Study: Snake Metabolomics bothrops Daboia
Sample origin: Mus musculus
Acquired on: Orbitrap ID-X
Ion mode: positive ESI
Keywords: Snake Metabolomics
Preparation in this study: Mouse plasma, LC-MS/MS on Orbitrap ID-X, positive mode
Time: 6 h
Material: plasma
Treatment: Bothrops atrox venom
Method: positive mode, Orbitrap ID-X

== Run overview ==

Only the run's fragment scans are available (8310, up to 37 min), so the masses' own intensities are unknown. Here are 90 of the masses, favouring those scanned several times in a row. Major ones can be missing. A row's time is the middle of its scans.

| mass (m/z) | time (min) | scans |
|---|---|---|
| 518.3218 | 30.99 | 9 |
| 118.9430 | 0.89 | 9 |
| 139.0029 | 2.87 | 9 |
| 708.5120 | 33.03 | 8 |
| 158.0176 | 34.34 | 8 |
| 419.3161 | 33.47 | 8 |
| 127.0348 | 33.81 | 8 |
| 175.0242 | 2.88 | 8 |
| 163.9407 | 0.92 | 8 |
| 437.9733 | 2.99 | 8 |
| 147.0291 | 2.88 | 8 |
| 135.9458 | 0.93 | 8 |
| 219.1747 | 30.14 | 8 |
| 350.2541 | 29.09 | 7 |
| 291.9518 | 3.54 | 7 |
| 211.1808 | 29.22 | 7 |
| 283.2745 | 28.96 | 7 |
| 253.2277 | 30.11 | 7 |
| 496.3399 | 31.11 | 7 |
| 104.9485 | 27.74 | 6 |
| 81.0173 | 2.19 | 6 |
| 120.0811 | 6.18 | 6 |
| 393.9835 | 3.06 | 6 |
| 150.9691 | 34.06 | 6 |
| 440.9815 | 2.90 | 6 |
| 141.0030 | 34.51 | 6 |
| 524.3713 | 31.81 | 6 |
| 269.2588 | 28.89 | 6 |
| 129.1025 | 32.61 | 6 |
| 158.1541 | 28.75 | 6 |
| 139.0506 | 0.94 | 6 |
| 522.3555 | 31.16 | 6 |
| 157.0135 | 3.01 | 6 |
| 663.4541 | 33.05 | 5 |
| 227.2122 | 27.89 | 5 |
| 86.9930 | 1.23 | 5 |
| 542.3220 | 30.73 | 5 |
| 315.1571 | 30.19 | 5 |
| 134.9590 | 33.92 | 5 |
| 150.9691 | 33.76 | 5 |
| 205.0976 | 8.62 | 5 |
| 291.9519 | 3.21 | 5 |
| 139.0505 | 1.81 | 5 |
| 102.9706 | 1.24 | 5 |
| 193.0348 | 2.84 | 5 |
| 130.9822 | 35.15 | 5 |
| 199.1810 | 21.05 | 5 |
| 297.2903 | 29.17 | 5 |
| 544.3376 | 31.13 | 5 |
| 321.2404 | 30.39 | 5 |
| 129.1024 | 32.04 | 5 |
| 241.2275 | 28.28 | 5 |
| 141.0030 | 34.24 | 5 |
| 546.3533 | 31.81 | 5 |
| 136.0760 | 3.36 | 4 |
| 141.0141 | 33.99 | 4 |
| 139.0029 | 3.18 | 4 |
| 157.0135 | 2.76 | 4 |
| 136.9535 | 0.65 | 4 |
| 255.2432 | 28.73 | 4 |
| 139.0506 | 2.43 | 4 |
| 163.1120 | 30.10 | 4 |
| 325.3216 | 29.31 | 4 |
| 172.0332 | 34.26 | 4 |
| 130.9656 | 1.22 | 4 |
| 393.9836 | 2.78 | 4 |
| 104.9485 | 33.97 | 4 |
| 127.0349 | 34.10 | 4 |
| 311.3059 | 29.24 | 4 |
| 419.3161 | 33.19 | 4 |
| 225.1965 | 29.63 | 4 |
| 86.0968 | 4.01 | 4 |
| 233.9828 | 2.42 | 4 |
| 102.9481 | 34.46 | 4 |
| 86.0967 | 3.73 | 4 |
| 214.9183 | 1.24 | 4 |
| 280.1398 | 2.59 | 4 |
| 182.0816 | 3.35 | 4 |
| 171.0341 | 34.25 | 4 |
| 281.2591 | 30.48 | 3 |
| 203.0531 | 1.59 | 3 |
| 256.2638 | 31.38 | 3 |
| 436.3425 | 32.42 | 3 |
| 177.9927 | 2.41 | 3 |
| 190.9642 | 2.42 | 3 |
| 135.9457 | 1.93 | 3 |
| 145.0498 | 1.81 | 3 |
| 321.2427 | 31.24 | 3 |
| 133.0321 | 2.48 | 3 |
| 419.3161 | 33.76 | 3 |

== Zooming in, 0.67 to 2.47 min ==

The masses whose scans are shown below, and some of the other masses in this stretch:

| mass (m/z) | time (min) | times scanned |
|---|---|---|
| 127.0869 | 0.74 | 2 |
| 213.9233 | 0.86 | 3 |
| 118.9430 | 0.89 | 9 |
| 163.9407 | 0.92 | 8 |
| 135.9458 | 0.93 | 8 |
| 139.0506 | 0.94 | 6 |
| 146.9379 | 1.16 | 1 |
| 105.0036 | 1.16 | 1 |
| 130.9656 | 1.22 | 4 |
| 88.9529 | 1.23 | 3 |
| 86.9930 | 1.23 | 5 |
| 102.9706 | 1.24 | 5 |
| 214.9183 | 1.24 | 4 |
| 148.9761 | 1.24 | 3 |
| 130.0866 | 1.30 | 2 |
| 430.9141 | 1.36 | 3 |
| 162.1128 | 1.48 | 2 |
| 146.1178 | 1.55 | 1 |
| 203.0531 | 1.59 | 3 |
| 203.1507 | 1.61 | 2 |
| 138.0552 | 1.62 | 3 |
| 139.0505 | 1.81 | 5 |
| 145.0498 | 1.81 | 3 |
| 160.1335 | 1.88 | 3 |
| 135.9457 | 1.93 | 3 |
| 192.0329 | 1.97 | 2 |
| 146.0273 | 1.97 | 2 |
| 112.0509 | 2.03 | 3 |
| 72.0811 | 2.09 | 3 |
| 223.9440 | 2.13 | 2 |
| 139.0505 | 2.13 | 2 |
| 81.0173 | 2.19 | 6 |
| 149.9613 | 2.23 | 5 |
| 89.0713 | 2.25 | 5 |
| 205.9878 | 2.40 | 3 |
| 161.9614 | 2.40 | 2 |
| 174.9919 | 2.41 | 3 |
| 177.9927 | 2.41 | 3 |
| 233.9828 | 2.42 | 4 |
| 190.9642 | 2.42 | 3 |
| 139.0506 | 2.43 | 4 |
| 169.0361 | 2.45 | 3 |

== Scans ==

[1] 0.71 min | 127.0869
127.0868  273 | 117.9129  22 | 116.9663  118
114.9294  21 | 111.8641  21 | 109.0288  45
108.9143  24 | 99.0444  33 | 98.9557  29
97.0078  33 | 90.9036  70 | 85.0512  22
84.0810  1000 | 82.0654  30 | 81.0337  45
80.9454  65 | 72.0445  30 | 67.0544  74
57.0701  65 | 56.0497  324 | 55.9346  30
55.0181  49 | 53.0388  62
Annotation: C6H11N2O+; most likely C6H10N2O as [M+H]+. No structure assigned. Estimated probability 0.90.
Peak formulas, by exact mass: 127.0868: precursor | 84.0810: C5H10N+ loss of HNCO | 81.0337: C5H5O+ loss of CH6N2 | 67.0544: C5H7+ loss of CH4N2O | 57.0701: C4H9+ loss of C2H2N2O | 56.0497: C3H6N+ loss of C3H5NO | 55.0181: C3H3O+ loss of C3H8N2 | 53.0388: C4H5+ loss of C2H6N2O
Chance of each structure for C6H10N2O [M+H]+: 14% C=CC1NC(=O)NC1C (in silico) | 10% 4-ethyl-5,6-dihydro-1H-pyrimidin-2-one, CCC1=NC(=O)NCC1 | 6% 5-ethyl-3,4-dihydro-1H-pyrimidin-2-one, CCC1=CNC(=O)NC1 | 4% 5-ethyl-4-methyl-1,3-oxazol-2-amine, CCc1oc(N)nc1C | 4% 4-ethyl-5-methyl-1,3-oxazol-2-amine, CCc1nc(N)oc1C | 62% not listed

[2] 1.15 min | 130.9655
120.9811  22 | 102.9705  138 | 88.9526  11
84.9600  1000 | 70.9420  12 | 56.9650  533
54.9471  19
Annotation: Reads as inorganic or metal-containing ion. Estimated probability 0.80.

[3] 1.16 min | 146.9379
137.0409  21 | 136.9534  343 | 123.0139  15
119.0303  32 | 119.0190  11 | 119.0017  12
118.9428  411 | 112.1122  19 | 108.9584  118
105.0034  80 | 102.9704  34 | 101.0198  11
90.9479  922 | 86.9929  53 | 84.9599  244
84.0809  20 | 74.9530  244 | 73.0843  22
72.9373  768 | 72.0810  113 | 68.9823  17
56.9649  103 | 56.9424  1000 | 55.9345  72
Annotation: Reads as inorganic or metal-containing ion. Estimated probability 0.80.

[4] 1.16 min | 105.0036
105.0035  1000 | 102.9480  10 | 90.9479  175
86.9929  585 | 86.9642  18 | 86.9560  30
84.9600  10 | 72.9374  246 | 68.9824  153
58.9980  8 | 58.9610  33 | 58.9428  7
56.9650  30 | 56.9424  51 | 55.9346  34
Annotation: Probably not a sample metabolite as such: magnesium adduct ion, MgCH5O4+. A better scan would help confirm this. Estimated probability 0.90.

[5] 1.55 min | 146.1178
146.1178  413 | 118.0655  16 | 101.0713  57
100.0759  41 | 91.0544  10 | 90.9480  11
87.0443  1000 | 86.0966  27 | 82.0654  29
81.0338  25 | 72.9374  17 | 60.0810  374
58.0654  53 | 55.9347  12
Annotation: Tentatively Deoxycarnitine, C[N+](C)(C)CCCC(=O)O (C7H16NO2, [M]+). Estimated probability 0.66.
Peak formulas, by exact mass: 146.1178: precursor | 100.0759: C5H10NO+ loss of C2H6O | 87.0443: C4H7O2+ loss of C3H9N | 60.0810: C3H10N+ loss of C4H6O2 | 58.0654: C3H8N+ loss of C4H8O2
Chance of each structure for C7H16NO2 [M]+: 66% Deoxycarnitine, C[N+](C)(C)CCCC(=O)O | 16% Acetylcholine, CC(=O)OCC[N+](C)(C)C | 18% not listed

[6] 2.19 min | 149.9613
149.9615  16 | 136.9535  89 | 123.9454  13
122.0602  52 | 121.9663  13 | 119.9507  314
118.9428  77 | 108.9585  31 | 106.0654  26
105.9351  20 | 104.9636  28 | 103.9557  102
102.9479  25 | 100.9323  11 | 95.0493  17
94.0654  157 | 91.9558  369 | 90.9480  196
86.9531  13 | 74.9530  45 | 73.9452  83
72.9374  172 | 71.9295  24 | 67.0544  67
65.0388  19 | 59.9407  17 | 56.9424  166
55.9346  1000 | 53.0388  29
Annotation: Reads as inorganic or metal-containing ion. Estimated probability 0.80.

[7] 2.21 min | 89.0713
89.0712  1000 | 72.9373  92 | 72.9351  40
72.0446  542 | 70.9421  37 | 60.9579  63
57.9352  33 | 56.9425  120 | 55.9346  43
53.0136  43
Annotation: C3H9N2O+; most likely C3H8N2O as [M+H]+. No structure assigned. Estimated probability 0.81.
Peak formulas, by exact mass: 89.0712: precursor | 72.0446: C3H6NO+ loss of NH3
Chance of each structure for C3H8N2O [M+H]+: 15% 1,1-Dimethylurea, CN(C)C(N)=O | 8% ethylurea, CCNC(N)=O | 6% alaninamide, CC(N)C(N)=O | 5% beta-alaninamide, NCCC(N)=O | 66% not listed

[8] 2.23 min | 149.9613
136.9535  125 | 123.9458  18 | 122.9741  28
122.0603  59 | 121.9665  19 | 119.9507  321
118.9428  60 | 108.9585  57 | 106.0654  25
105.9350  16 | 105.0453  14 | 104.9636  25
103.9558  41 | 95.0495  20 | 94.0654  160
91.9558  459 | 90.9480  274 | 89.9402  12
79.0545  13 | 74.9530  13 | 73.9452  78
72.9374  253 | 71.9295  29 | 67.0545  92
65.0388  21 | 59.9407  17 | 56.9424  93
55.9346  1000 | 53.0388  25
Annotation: Reads as inorganic or metal-containing ion. Estimated probability 0.80.

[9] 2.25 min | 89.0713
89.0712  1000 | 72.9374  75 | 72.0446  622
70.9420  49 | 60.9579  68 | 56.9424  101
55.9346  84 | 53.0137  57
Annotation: C3H9N2O+; most likely C3H8N2O as [M+H]+. No structure assigned. Estimated probability 0.82.
Peak formulas, by exact mass: 89.0712: precursor | 72.0446: C3H6NO+ loss of NH3
Chance of each structure for C3H8N2O [M+H]+: 15% 1,1-Dimethylurea, CN(C)C(N)=O | 8% ethylurea, CCNC(N)=O | 6% alaninamide, CC(N)C(N)=O | 5% beta-alaninamide, NCCC(N)=O | 66% not listed

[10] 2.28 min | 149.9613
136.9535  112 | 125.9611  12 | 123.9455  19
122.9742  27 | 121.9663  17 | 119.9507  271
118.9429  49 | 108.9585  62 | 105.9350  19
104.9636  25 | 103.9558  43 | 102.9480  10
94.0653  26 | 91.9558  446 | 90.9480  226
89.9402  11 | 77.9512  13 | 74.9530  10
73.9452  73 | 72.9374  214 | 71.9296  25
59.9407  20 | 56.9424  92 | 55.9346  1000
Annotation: Reads as inorganic or metal-containing ion. Estimated probability 0.80.

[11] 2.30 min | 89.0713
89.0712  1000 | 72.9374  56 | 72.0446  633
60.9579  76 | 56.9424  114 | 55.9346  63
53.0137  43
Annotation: C3H9N2O+; most likely C3H8N2O as [M+H]+. No structure assigned. Estimated probability 0.82.
Peak formulas, by exact mass: 89.0712: precursor | 72.0446: C3H6NO+ loss of NH3
Chance of each structure for C3H8N2O [M+H]+: 15% 1,1-Dimethylurea, CN(C)C(N)=O | 8% ethylurea, CCNC(N)=O | 6% alaninamide, CC(N)C(N)=O | 5% beta-alaninamide, NCCC(N)=O | 66% not listed

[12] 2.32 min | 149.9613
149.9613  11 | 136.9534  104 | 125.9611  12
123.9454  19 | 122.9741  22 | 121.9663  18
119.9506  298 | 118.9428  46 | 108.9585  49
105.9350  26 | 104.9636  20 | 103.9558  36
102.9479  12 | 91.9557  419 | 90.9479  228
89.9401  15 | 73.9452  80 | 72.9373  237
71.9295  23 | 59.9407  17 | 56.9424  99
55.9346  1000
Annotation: Reads as inorganic or metal-containing ion. Estimated probability 0.80.

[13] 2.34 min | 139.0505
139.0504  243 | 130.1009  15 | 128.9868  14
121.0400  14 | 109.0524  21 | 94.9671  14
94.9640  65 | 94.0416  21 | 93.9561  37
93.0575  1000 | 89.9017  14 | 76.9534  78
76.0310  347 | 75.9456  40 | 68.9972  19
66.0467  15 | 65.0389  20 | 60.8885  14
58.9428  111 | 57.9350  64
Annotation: C6H7N2O2+; most likely C6H6N2O2 as [M+H]+. No structure assigned.

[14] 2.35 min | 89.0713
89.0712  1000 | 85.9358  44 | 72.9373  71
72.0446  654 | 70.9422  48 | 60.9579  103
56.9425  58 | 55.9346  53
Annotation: C3H9N2O+; most likely C3H8N2O as [M+H]+. No structure assigned. Estimated probability 0.81.
Peak formulas, by exact mass: 89.0712: precursor | 72.0446: C3H6NO+ loss of NH3
Chance of each structure for C3H8N2O [M+H]+: 14% 1,1-Dimethylurea, CN(C)C(N)=O | 8% ethylurea, CCNC(N)=O | 6% alaninamide, CC(N)C(N)=O | 5% beta-alaninamide, NCCC(N)=O | 67% not listed

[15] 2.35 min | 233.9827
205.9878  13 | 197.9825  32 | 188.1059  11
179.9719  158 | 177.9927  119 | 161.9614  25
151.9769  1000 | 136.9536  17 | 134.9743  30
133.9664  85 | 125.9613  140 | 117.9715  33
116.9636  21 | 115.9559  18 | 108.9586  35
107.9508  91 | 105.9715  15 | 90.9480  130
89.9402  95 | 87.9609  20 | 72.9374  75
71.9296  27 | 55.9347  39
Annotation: Reads as inorganic or metal-containing ion. Estimated probability 0.80.

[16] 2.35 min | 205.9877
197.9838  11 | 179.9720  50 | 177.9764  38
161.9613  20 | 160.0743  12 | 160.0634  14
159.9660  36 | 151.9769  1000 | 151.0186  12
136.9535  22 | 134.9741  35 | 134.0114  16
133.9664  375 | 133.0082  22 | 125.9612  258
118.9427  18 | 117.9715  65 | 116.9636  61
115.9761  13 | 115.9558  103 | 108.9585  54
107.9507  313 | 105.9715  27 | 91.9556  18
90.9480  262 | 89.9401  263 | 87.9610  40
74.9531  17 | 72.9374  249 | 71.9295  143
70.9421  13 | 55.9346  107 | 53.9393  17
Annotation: Reads as inorganic or metal-containing ion. Estimated probability 0.80.

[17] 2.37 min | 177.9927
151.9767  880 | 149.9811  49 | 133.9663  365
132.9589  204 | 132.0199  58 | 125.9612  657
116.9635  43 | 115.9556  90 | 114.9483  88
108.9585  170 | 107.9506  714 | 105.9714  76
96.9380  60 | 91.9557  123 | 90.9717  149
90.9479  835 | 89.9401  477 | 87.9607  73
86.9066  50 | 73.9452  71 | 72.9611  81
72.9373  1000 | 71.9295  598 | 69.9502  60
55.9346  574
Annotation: Reads as inorganic or metal-containing ion. Estimated probability 0.80.

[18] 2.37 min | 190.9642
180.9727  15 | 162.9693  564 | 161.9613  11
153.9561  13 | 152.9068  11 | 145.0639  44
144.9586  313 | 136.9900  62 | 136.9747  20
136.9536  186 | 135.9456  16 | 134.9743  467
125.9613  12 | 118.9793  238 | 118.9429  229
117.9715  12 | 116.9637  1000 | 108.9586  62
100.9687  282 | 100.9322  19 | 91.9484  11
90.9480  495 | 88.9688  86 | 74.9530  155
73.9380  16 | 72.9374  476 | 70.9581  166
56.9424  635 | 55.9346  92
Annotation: Reads as inorganic or metal-containing ion. Estimated probability 0.80.

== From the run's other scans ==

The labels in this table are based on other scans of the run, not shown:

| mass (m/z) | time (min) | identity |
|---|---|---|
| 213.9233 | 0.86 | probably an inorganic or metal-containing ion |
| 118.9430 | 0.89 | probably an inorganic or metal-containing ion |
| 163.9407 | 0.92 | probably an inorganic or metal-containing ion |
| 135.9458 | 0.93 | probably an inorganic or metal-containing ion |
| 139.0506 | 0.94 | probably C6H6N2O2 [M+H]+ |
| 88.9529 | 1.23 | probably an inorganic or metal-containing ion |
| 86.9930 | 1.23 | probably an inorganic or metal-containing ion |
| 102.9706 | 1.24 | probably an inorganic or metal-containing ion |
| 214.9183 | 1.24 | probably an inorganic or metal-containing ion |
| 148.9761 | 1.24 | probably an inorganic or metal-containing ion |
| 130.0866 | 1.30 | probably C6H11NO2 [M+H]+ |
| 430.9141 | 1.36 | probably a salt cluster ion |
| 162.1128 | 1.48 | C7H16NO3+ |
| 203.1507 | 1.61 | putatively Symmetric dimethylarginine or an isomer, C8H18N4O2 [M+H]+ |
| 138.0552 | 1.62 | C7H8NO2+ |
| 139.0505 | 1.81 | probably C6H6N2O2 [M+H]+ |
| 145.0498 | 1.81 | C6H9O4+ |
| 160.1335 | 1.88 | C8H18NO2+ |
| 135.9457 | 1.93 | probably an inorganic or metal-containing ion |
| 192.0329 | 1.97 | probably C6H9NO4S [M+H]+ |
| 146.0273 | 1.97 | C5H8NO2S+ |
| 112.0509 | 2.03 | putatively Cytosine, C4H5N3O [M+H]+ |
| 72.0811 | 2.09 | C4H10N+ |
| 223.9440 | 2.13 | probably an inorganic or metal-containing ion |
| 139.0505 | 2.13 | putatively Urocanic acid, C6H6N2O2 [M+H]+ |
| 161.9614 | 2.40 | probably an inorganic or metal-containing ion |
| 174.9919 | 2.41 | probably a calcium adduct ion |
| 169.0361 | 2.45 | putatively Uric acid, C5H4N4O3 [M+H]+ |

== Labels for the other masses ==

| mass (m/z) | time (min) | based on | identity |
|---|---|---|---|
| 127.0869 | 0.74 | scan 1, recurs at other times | probably C6H10N2O [M+H]+ (perhaps background, or a peak's tail) |
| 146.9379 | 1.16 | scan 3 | probably an inorganic or metal-containing ion |
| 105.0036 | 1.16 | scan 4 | probably a magnesium adduct ion |
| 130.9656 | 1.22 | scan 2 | probably an inorganic or metal-containing ion |
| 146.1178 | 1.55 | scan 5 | tentatively Deoxycarnitine, C7H16NO2 [M]+ |
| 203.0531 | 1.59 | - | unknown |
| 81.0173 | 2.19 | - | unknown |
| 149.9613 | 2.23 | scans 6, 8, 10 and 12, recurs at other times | probably an inorganic or metal-containing ion (perhaps background, or a peak's tail) |
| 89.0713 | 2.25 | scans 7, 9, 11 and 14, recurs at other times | probably C3H8N2O [M+H]+ (perhaps background, or a peak's tail) |
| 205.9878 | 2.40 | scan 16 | probably an inorganic or metal-containing ion |
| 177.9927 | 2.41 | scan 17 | probably an inorganic or metal-containing ion |
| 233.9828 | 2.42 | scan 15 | probably an inorganic or metal-containing ion |
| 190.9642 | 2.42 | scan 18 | probably an inorganic or metal-containing ion |
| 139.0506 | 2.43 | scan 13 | probably C6H6N2O2 [M+H]+ |